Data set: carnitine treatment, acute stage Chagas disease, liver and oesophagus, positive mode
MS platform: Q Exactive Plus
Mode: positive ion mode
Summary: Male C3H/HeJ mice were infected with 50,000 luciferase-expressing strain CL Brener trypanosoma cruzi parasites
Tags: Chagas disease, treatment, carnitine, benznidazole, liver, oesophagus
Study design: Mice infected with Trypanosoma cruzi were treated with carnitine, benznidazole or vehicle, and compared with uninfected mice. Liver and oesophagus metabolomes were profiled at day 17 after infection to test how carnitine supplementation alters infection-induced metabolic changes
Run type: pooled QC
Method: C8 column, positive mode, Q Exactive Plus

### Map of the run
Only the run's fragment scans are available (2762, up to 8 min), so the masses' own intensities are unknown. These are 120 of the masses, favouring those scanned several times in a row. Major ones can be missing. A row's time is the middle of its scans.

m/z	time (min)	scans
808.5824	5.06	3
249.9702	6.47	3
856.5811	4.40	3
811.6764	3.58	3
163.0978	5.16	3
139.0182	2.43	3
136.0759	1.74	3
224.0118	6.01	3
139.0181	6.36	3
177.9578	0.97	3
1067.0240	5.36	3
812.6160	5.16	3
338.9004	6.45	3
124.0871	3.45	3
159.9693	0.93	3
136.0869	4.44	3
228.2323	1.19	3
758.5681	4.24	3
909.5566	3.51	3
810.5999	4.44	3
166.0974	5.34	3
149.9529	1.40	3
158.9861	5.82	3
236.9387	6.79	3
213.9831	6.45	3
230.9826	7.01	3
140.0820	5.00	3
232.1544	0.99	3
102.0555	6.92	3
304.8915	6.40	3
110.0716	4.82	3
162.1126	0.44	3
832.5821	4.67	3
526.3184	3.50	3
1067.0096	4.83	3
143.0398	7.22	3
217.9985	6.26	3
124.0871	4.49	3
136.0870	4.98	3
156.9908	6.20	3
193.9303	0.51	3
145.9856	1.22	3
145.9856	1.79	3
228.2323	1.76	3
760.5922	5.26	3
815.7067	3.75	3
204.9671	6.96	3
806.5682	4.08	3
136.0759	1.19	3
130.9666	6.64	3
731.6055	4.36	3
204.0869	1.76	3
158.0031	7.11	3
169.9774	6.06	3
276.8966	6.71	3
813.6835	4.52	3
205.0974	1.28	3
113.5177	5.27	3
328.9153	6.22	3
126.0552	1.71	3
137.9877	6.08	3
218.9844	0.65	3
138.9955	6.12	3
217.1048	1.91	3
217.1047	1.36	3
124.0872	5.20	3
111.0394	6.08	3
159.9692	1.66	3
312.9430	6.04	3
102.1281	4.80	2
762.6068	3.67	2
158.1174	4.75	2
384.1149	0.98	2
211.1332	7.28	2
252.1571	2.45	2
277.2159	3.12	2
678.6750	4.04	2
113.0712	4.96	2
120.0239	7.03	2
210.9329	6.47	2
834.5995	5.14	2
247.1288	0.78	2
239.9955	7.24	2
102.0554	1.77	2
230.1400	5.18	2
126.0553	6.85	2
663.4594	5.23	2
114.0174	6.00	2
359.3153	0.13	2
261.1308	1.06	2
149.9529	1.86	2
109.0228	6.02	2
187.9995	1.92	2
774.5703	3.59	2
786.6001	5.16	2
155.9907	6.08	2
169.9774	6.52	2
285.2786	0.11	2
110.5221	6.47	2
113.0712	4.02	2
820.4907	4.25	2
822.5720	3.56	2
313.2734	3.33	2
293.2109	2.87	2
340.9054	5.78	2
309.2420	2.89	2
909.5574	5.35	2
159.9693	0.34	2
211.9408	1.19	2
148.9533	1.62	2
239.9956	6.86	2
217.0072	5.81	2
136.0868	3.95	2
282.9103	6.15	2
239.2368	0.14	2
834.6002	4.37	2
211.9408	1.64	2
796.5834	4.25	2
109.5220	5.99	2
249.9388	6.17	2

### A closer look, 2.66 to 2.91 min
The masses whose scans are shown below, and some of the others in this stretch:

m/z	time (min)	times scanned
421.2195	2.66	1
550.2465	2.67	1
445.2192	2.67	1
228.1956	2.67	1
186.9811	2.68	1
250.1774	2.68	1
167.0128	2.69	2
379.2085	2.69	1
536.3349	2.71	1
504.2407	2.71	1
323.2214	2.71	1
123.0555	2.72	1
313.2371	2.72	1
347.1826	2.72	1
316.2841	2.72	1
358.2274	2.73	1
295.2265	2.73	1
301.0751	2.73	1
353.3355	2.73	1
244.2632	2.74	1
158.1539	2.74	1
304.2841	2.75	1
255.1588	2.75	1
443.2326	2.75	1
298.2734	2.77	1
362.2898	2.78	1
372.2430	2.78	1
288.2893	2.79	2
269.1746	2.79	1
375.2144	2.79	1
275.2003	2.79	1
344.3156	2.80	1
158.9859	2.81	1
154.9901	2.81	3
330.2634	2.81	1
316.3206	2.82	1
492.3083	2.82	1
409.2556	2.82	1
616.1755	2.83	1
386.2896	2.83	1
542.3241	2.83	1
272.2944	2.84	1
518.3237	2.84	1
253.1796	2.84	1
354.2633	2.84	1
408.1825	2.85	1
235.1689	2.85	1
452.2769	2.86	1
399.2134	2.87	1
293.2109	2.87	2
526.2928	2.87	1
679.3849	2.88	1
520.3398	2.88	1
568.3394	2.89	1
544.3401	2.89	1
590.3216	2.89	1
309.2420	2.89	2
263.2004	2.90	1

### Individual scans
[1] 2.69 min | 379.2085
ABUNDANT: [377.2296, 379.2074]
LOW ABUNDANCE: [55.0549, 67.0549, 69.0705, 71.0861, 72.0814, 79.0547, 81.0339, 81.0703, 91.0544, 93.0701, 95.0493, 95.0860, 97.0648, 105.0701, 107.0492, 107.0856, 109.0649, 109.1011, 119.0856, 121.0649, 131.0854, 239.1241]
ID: Likely formula C19H32O6 ([M+Na]+, ion C19H32NaO6+).

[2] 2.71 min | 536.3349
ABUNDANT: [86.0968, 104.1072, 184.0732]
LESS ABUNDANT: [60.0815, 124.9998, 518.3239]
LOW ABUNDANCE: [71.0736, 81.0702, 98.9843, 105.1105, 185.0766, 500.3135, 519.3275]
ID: Likely formula C26H50NO8P ([M+H]+, ion C26H51NO8P+). Confidence 0.97. Class: Glycerophospholipids.
Annotated peaks:
60.0815 = C3H10N+
86.0968 = C5H12N+
104.1072 = C5H14NO+
124.9998 = C2H6O4P+
184.0732 = C5H15NO4P+
518.3239 = C26H49NO7P+ (loss of H2O)

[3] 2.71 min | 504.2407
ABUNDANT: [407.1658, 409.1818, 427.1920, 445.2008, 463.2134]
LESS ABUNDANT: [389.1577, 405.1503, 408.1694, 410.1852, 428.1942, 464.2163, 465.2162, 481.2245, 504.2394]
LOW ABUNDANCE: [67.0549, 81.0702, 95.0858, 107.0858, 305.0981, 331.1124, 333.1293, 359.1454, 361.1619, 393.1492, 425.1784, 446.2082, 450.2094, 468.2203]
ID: Small ions: 107.0858 C8H11+, 95.0858 C7H11+, 81.0702 C6H9+, 67.0549 C5H7+.

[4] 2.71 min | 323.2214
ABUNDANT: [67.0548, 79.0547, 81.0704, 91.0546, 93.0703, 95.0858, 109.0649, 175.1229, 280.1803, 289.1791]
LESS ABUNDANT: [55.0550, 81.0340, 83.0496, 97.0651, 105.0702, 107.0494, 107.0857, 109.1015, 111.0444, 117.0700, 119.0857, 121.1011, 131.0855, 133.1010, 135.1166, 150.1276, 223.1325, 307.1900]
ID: Tentative composition C19H31O4+. Confidence 0.65.
Annotated peaks:
55.0550 = C4H7+
67.0548 = C5H7+
79.0547 = C6H7+
81.0340 = C5H5O+
81.0704 = C6H9+
83.0496 = C5H7O+
91.0546 = C7H7+
93.0703 = C7H9+
95.0858 = C7H11+
97.0651 = C6H9O+
105.0702 = C8H9+
107.0494 = C7H7O+
107.0857 = C8H11+
109.0649 = C7H9O+
109.1015 = C8H13+
111.0444 = C6H7O2+
117.0700 = C9H9+
119.0857 = C9H11+
121.1011 = C9H13+
131.0855 = C10H11+
133.1010 = C10H13+
135.1166 = C10H15+
223.1325 = C13H19O3+
289.1791 = C18H25O3+
307.1900 = C18H27O4+ (loss of CH4)

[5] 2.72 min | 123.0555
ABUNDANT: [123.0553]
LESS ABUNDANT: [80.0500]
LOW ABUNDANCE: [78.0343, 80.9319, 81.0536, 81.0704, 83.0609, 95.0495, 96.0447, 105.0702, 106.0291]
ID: Tentatively Nicotinamide, NC(=O)c1cccnc1 (C6H6N2O, [M+H]+). Confidence 0.58. Class: Pyridines and derivatives.
Structure candidates for C6H6N2O [M+H]+, most likely first:
Nicotinamide, NC(=O)c1cccnc1, p=0.58
none of these, p=0.42
Annotated peaks:
78.0343 = C5H4N+ (loss of CH3NO)
80.0500 = C5H6N+ (loss of HNCO)
96.0447 = C5H6NO+ (loss of HCN)
106.0291 = C6H4NO+ (loss of NH3)
123.0553 = C6H7N2O+ (precursor)

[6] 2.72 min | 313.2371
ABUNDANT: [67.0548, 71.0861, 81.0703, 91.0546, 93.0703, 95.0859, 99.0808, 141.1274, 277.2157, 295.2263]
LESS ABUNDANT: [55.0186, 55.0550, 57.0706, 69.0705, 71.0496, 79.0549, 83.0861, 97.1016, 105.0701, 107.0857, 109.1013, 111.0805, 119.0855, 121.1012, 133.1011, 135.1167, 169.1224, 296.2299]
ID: Neutral losses: H2O to 295.2263, 2 H2O to 277.2157. Small ions: 135.1167 C10H15+, 121.1012 C9H13+, 109.1013 C8H13+, 107.0857 C8H11+, 105.0701 C8H9+, 97.1016 C7H13+, 95.0859 C7H11+, 93.0703 C7H9+, 91.0546 C7H7+, 83.0861 C6H11+, 81.0703 C6H9+, 79.0549 C6H7+, 71.0861 C5H11+, 71.0496 C4H7O+, 69.0705 C5H9+, 67.0548 C5H7+, 57.0706 C4H9+, 55.0550 C4H7+, 55.0186 C3H3O+.

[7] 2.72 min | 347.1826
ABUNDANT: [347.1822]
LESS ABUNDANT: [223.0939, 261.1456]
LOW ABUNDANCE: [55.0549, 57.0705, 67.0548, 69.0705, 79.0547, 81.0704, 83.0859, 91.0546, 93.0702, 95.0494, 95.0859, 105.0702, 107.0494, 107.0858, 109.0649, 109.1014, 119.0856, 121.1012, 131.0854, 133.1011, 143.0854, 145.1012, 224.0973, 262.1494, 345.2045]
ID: Tentative composition C18H28NaO5+. Confidence 0.69.
Annotated peaks:
55.0549 = C4H7+
57.0705 = C4H9+
67.0548 = C5H7+
69.0705 = C5H9+
79.0547 = C6H7+
81.0704 = C6H9+
83.0859 = C6H11+
91.0546 = C7H7+
93.0702 = C7H9+
95.0494 = C6H7O+
95.0859 = C7H11+
105.0702 = C8H9+
107.0494 = C7H7O+
107.0858 = C8H11+
109.1014 = C8H13+
119.0856 = C9H11+
121.1012 = C9H13+
131.0854 = C10H11+
133.1011 = C10H13+
143.0854 = C11H11+
145.1012 = C11H13+
223.0939 = C10H16NaO4+
261.1456 = C14H22NaO3+ (loss of C4H6O2)
347.1822 = C18H28NaO5+ (precursor)

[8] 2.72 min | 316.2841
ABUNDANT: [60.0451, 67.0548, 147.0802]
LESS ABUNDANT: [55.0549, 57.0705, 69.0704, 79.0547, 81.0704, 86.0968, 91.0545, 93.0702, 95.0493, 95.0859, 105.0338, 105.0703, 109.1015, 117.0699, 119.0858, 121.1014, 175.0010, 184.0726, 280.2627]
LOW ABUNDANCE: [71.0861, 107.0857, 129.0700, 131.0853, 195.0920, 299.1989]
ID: Tentative composition C18H38NO3+. Confidence 0.56.
Annotated peaks:
55.0549 = C4H7+
57.0705 = C4H9+
60.0451 = C2H6NO+
67.0548 = C5H7+
69.0704 = C5H9+
71.0861 = C5H11+
79.0547 = C6H7+
81.0704 = C6H9+
86.0968 = C5H12N+
91.0545 = C7H7+
93.0702 = C7H9+
95.0493 = C6H7O+
95.0859 = C7H11+
105.0703 = C8H9+
107.0857 = C8H11+
109.1015 = C8H13+
117.0699 = C9H9+
119.0858 = C9H11+
121.1014 = C9H13+
131.0853 = C10H11+
280.2627 = C18H34NO+ (loss of 2 H2O)

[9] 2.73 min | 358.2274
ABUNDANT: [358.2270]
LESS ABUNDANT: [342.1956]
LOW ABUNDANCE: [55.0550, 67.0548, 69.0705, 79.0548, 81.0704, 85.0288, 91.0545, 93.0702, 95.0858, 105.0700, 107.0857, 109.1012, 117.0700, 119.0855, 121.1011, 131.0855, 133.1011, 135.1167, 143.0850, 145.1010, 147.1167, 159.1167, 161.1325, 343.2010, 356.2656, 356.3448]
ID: Tentative composition C24H28N3+. Confidence 0.69.
Annotated peaks:
55.0550 = C4H7+
67.0548 = C5H7+
69.0705 = C5H9+
79.0548 = C6H7+
81.0704 = C6H9+
91.0545 = C7H7+
93.0702 = C7H9+
95.0858 = C7H11+
105.0700 = C8H9+
107.0857 = C8H11+
109.1012 = C8H13+
117.0700 = C9H9+
119.0855 = C9H11+
121.1011 = C9H13+
131.0855 = C10H11+
133.1011 = C10H13+
135.1167 = C10H15+
143.0850 = C11H11+
145.1010 = C11H13+
147.1167 = C11H15+
159.1167 = C12H15+
161.1325 = C12H17+
342.1956 = C23H24N3+ (loss of CH4)
358.2270 = C24H28N3+ (precursor)

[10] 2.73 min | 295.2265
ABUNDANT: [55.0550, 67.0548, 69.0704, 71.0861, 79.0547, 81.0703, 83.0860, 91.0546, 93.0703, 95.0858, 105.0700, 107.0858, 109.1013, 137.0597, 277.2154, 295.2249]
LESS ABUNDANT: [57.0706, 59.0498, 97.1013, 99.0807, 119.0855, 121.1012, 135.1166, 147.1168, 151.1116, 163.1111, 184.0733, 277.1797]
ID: Neutral losses: H2O to 277.2154. Small ions: 147.1168 C11H15+, 135.1166 C10H15+, 121.1012 C9H13+, 119.0855 C9H11+, 109.1013 C8H13+, 107.0858 C8H11+, 105.0700 C8H9+, 97.1013 C7H13+, 95.0858 C7H11+, 93.0703 C7H9+, 91.0546 C7H7+, 83.0860 C6H11+, 81.0703 C6H9+, 79.0547 C6H7+, 71.0861 C5H11+, 69.0704 C5H9+, 67.0548 C5H7+, 59.0498 C3H7O+, 57.0706 C4H9+, 55.0550 C4H7+.

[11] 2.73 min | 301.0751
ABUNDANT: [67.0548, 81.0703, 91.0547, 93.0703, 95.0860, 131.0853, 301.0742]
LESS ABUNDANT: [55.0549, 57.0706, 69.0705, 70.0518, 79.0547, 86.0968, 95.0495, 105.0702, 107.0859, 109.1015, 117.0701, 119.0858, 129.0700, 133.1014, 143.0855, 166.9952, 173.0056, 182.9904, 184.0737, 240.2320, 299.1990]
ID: Tentative formulas, best first: C14H13N4O2S+ 0.50. If right, neutral C14H12N4O2S, [M+H]+. Assuming C14H13N4O2S+: fragment formulas: 143.0855 C11H11+, 131.0853 C10H11+, 129.0700 C10H9+, 117.0701 C9H9+, 105.0702 C8H9+, 95.0495 C6H7O+, 93.0703 C7H9+, 91.0547 C7H7+, 81.0703 C6H9+, 79.0547 C6H7+, 67.0548 C5H7+, 55.0549 C4H7+.

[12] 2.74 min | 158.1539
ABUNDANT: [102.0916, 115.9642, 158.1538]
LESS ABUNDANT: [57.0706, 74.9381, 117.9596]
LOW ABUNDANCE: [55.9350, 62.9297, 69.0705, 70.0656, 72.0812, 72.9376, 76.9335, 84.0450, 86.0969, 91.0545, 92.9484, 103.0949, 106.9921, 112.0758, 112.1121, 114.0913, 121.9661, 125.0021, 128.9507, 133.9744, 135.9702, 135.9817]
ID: Likely formula C9H19NO ([M+H]+, ion C9H20NO+).

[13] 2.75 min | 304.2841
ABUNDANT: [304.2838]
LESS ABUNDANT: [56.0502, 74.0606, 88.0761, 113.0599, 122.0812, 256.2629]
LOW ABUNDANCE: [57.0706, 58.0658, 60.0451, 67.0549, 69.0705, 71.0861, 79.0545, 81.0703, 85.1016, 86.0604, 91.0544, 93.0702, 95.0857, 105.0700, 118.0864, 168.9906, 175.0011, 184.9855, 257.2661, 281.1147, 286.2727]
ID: Tentatively N,N-bis(2-hydroxyethyl)tridecan-1-amine oxide, CCCCCCCCCCCCC[N+]([O-])(CCO)CCO or a related isomer (C17H37NO3, [M+H]+). Confidence 0.54. Class: Organonitrogen compounds.
Annotated peaks:
56.0502 = C3H6N+
57.0706 = C4H9+
58.0658 = C3H8N+
60.0451 = C2H6NO+
67.0549 = C5H7+
69.0705 = C5H9+
71.0861 = C5H11+
74.0606 = C3H8NO+
79.0545 = C6H7+
81.0703 = C6H9+
85.1016 = C6H13+
86.0604 = C4H8NO+
88.0761 = C4H10NO+
91.0544 = C7H7+
93.0702 = C7H9+
95.0857 = C7H11+
105.0700 = C8H9+
113.0599 = C6H9O2+
118.0864 = C5H12NO2+
122.0812 = C4H12NO3+
256.2629 = C16H34NO+ (loss of CH4O2)
304.2838 = C17H38NO3+ (precursor)

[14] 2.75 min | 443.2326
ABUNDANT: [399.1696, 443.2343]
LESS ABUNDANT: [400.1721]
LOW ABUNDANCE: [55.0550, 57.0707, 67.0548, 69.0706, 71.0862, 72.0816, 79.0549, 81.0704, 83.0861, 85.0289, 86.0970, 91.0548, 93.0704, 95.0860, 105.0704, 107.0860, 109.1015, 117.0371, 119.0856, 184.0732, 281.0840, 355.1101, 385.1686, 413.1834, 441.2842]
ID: Tentative composition C28H31N2O3+. This scan alone may not settle the call. Confidence 0.71.
Annotated peaks:
55.0550 = C4H7+
57.0707 = C4H9+
67.0548 = C5H7+
69.0706 = C5H9+
71.0862 = C5H11+
72.0816 = C4H10N+
79.0549 = C6H7+
81.0704 = C6H9+
83.0861 = C6H11+
85.0289 = C4H5O2+
86.0970 = C5H12N+
91.0548 = C7H7+
93.0704 = C7H9+
95.0860 = C7H11+
105.0704 = C8H9+
107.0860 = C8H11+
109.1015 = C8H13+
119.0856 = C9H11+
399.1696 = C25H23N2O3+ (loss of C3H8)
443.2343 = C28H31N2O3+ (precursor)

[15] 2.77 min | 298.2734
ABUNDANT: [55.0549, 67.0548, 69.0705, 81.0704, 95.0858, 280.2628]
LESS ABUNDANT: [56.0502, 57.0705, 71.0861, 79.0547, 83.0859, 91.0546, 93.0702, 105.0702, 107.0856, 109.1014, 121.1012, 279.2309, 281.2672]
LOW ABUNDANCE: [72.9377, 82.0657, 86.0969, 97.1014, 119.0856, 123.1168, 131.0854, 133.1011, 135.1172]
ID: A weak lead: SPB 18:2;O2, C18H35NO2, [M+H]+. Confidence 0.52.
Annotated peaks:
55.0549 = C4H7+
56.0502 = C3H6N+
57.0705 = C4H9+
67.0548 = C5H7+
69.0705 = C5H9+
71.0861 = C5H11+
79.0547 = C6H7+
81.0704 = C6H9+
82.0657 = C5H8N+
83.0859 = C6H11+
86.0969 = C5H12N+
91.0546 = C7H7+
93.0702 = C7H9+
95.0858 = C7H11+
97.1014 = C7H13+
105.0702 = C8H9+
107.0856 = C8H11+
109.1014 = C8H13+
119.0856 = C9H11+
121.1012 = C9H13+
123.1168 = C9H15+
131.0854 = C10H11+
133.1011 = C10H13+
135.1172 = C10H15+
280.2628 = C18H34NO+ (loss of H2O)

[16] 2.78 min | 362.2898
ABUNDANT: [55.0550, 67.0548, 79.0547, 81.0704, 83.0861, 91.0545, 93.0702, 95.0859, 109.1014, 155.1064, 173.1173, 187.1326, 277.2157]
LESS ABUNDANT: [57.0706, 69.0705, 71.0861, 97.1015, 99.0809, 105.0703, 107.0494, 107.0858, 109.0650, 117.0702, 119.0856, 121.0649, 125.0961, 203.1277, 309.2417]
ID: Likely formula C19H36O5 ([M+NH4]+, ion C19H40NO5+). Confidence 0.97. Class: Fatty Acyls.
Annotated peaks:
55.0550 = C4H7+
57.0706 = C4H9+
67.0548 = C5H7+
69.0705 = C5H9+
71.0861 = C5H11+
79.0547 = C6H7+
81.0704 = C6H9+
83.0861 = C6H11+
91.0545 = C7H7+
93.0702 = C7H9+
95.0859 = C7H11+
97.1015 = C7H13+
99.0809 = C6H11O+
105.0703 = C8H9+
107.0494 = C7H7O+
107.0858 = C8H11+
109.0650 = C7H9O+
109.1014 = C8H13+
117.0702 = C9H9+
119.0856 = C9H11+
121.0649 = C8H9O+
125.0961 = C8H13O+
155.1064 = C9H15O2+
173.1173 = C9H17O3+
187.1326 = C10H19O3+
203.1277 = C10H19O4+
277.2157 = C18H29O2+
309.2417 = C19H33O3+ (loss of 2 H2O + NH3)

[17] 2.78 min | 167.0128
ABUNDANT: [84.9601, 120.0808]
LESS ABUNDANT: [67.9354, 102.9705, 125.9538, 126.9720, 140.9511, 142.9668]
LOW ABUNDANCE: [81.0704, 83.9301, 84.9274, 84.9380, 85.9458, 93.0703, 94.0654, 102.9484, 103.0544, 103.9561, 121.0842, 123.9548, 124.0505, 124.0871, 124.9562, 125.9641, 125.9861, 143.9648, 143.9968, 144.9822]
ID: Likely inorganic or metal-containing ion. Confidence 0.65.

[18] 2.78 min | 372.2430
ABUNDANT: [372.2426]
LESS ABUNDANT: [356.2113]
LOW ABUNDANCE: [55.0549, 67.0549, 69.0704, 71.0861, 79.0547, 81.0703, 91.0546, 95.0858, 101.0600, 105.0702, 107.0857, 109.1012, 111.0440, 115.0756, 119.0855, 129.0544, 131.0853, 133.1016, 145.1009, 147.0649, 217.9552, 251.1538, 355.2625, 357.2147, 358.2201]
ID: [M]+ of C25H30N3, probably Gentian violet cation, CN(C)c1ccc(C(=C2C=CC(=[N+](C)C)C=C2)c2ccc(N(C)C)cc2)cc1. Confidence 0.81. Class: Benzene and substituted derivatives.
Structure candidates, most likely first:
Gentian violet cation, CN(C)c1ccc(C(=C2C=CC(=[N+](C)C)C=C2)c2ccc(N(C)C)cc2)cc1 as [M]+, p=0.81
methylrosaniline, CN(C)c1ccc(C(O)(c2ccc(N(C)C)cc2)c2ccc(N(C)C)cc2)cc1 as [M+H-H2O]+, p=0.04
none of these, p=0.15
Annotated peaks:
55.0549 = C4H7+
67.0549 = C5H7+
69.0704 = C5H9+
79.0547 = C6H7+
81.0703 = C6H9+
91.0546 = C7H7+
95.0858 = C7H11+
105.0702 = C8H9+
107.0857 = C8H11+
145.1009 = C11H13+
251.1538 = C17H19N2+
356.2113 = C24H26N3+ (loss of CH4)
372.2426 = C25H30N3+ (precursor)

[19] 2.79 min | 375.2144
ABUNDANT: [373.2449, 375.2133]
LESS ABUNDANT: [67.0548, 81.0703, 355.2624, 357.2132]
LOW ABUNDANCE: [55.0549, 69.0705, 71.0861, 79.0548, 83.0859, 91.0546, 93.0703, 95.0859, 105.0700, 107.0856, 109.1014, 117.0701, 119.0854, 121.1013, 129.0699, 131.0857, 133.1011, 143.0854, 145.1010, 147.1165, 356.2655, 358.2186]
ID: Tentative composition C20H32NaO5+. Confidence 0.71.
Structure candidates for C20H32O5 [M+Na]+, most likely first:
Thromboxane A2, CCCCCC(O)C=CC1OC2CC(O2)C1CC=CCCCC(=O)O, p=0.06
CC1CCC2C(C)(CO)C(O)CCC2(C)C12CCC1(COC(=O)C1)O2, p=0.04
none of these, p=0.90
Annotated peaks:
55.0549 = C4H7+
67.0548 = C5H7+
69.0705 = C5H9+
71.0861 = C5H11+
79.0548 = C6H7+
81.0703 = C6H9+
83.0859 = C6H11+
91.0546 = C7H7+
93.0703 = C7H9+
95.0859 = C7H11+
105.0700 = C8H9+
107.0856 = C8H11+
109.1014 = C8H13+
117.0701 = C9H9+
119.0854 = C9H11+
121.1013 = C9H13+
129.0699 = C10H9+
131.0857 = C10H11+
133.1011 = C10H13+
143.0854 = C11H11+
145.1010 = C11H13+
147.1165 = C11H15+
375.2133 = C20H32NaO5+ (precursor)

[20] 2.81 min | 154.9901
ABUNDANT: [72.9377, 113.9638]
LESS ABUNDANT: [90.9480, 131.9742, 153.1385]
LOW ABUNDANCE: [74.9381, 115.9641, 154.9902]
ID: Likely inorganic or metal-containing ion. Confidence 0.80.

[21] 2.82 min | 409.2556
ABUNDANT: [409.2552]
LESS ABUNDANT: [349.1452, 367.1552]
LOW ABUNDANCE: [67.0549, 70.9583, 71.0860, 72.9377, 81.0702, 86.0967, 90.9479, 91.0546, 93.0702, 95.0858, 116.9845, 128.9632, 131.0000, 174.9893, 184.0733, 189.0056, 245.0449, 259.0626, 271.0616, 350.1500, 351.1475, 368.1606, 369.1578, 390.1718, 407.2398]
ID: The ion is C21H38NaO6+. Another ion of the same compound would help confirm this.

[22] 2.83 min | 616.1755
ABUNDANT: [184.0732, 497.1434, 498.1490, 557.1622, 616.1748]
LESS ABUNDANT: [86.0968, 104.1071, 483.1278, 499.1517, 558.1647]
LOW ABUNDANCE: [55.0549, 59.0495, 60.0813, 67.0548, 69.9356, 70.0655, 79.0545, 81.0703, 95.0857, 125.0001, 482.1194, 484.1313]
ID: Small ions: 104.1071 C5H14NO+, 95.0857 C7H11+, 86.0968 C5H12N+, 81.0703 C6H9+, 79.0545 C6H7+, 67.0548 C5H7+, 55.0549 C4H7+.

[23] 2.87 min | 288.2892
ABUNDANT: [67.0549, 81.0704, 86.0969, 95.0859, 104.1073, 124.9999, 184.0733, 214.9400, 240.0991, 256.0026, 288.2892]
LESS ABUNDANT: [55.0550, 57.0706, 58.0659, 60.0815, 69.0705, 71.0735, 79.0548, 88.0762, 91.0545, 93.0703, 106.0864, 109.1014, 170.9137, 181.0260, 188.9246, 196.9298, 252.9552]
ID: Small ions: 106.0864 C4H12NO2+, 104.1073 C5H14NO+, 88.0762 C4H10NO+, 86.0969 C5H12N+, 81.0704 C6H9+, 79.0548 C6H7+, 69.0705 C5H9+, 67.0549 C5H7+, 60.0815 C3H10N+, 58.0659 C3H8N+, 57.0706 C4H9+, 55.0550 C4H7+.

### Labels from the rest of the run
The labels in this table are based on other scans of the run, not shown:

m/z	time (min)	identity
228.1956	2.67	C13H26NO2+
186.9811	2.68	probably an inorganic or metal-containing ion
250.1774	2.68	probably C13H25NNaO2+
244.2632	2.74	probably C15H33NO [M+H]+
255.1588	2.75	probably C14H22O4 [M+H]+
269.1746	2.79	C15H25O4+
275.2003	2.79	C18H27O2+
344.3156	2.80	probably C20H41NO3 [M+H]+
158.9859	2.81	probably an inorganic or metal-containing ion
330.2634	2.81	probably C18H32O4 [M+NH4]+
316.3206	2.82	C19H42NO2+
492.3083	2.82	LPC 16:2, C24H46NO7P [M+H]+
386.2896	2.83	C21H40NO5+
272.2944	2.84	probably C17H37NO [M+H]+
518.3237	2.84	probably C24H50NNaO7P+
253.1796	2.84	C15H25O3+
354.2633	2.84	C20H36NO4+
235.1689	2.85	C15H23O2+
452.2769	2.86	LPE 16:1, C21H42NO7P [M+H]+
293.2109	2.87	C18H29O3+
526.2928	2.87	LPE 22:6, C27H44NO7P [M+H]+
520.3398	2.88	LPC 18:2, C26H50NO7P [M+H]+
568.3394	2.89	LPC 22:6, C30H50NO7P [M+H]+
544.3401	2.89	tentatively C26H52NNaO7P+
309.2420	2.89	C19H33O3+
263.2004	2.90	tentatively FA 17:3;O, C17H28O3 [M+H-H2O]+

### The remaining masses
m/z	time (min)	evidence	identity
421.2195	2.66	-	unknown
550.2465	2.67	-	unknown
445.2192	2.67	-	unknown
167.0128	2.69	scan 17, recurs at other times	probably an inorganic or metal-containing ion (perhaps background, or a peak's tail)
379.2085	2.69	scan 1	probably C19H32O6 [M+Na]+
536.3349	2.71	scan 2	probably C26H50NO8P [M+H]+
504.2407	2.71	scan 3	unknown
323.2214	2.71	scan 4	tentatively C19H31O4+
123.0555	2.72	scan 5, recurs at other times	tentatively Nicotinamide, C6H6N2O [M+H]+ (perhaps background, or a peak's tail)
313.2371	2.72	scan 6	unknown
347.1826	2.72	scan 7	tentatively C18H28NaO5+
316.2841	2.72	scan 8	tentatively C18H38NO3+
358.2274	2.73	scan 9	tentatively C24H28N3+
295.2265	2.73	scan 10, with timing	probably [M+H-H2O]+ of the molecule that gives 330.2634 (C18H32O4)
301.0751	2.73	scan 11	unknown
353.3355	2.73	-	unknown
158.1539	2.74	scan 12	probably C9H19NO [M+H]+
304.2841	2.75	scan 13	tentatively N,N-bis(2-hydroxyethyl)tridecan-1-amine oxide or an isomer, C17H37NO3 [M+H]+, usually a lab contaminant
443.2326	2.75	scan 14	tentatively C28H31N2O3+
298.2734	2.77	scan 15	tentatively SPB 18:2;O2, C18H35NO2 [M+H]+
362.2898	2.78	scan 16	probably C19H36O5 [M+NH4]+
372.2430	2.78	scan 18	likely Gentian violet cation, C25H30N3 [M]+, usually a lab contaminant
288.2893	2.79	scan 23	unknown
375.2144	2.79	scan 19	tentatively C20H32NaO5+
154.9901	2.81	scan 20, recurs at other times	probably an inorganic or metal-containing ion (perhaps background, or a peak's tail)
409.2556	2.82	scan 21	probably C21H38NaO6+
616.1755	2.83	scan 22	unknown
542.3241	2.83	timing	probably [M+Na]+ of the molecule that gives 520.3398 (LPC 18:2)
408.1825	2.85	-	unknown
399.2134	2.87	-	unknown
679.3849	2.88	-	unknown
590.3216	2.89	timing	probably [M+Na]+ of the molecule that gives 568.3394 (LPC 22:6)

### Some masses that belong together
- At 2.81 min, 2 masses probably come from one molecule, C18H32O4: 330.2634 [M+NH4]+ and 295.2265 [M+H-H2O]+.
- At 2.88 min, 2 masses probably come from one molecule, LPC 18:2 (C26H50NO7P): 520.3398 [M+H]+ and 542.3241 [M+Na]+.
- At 2.89 min, 2 masses probably come from one molecule, LPC 22:6 (C30H50NO7P): 568.3394 [M+H]+ and 590.3216 [M+Na]+.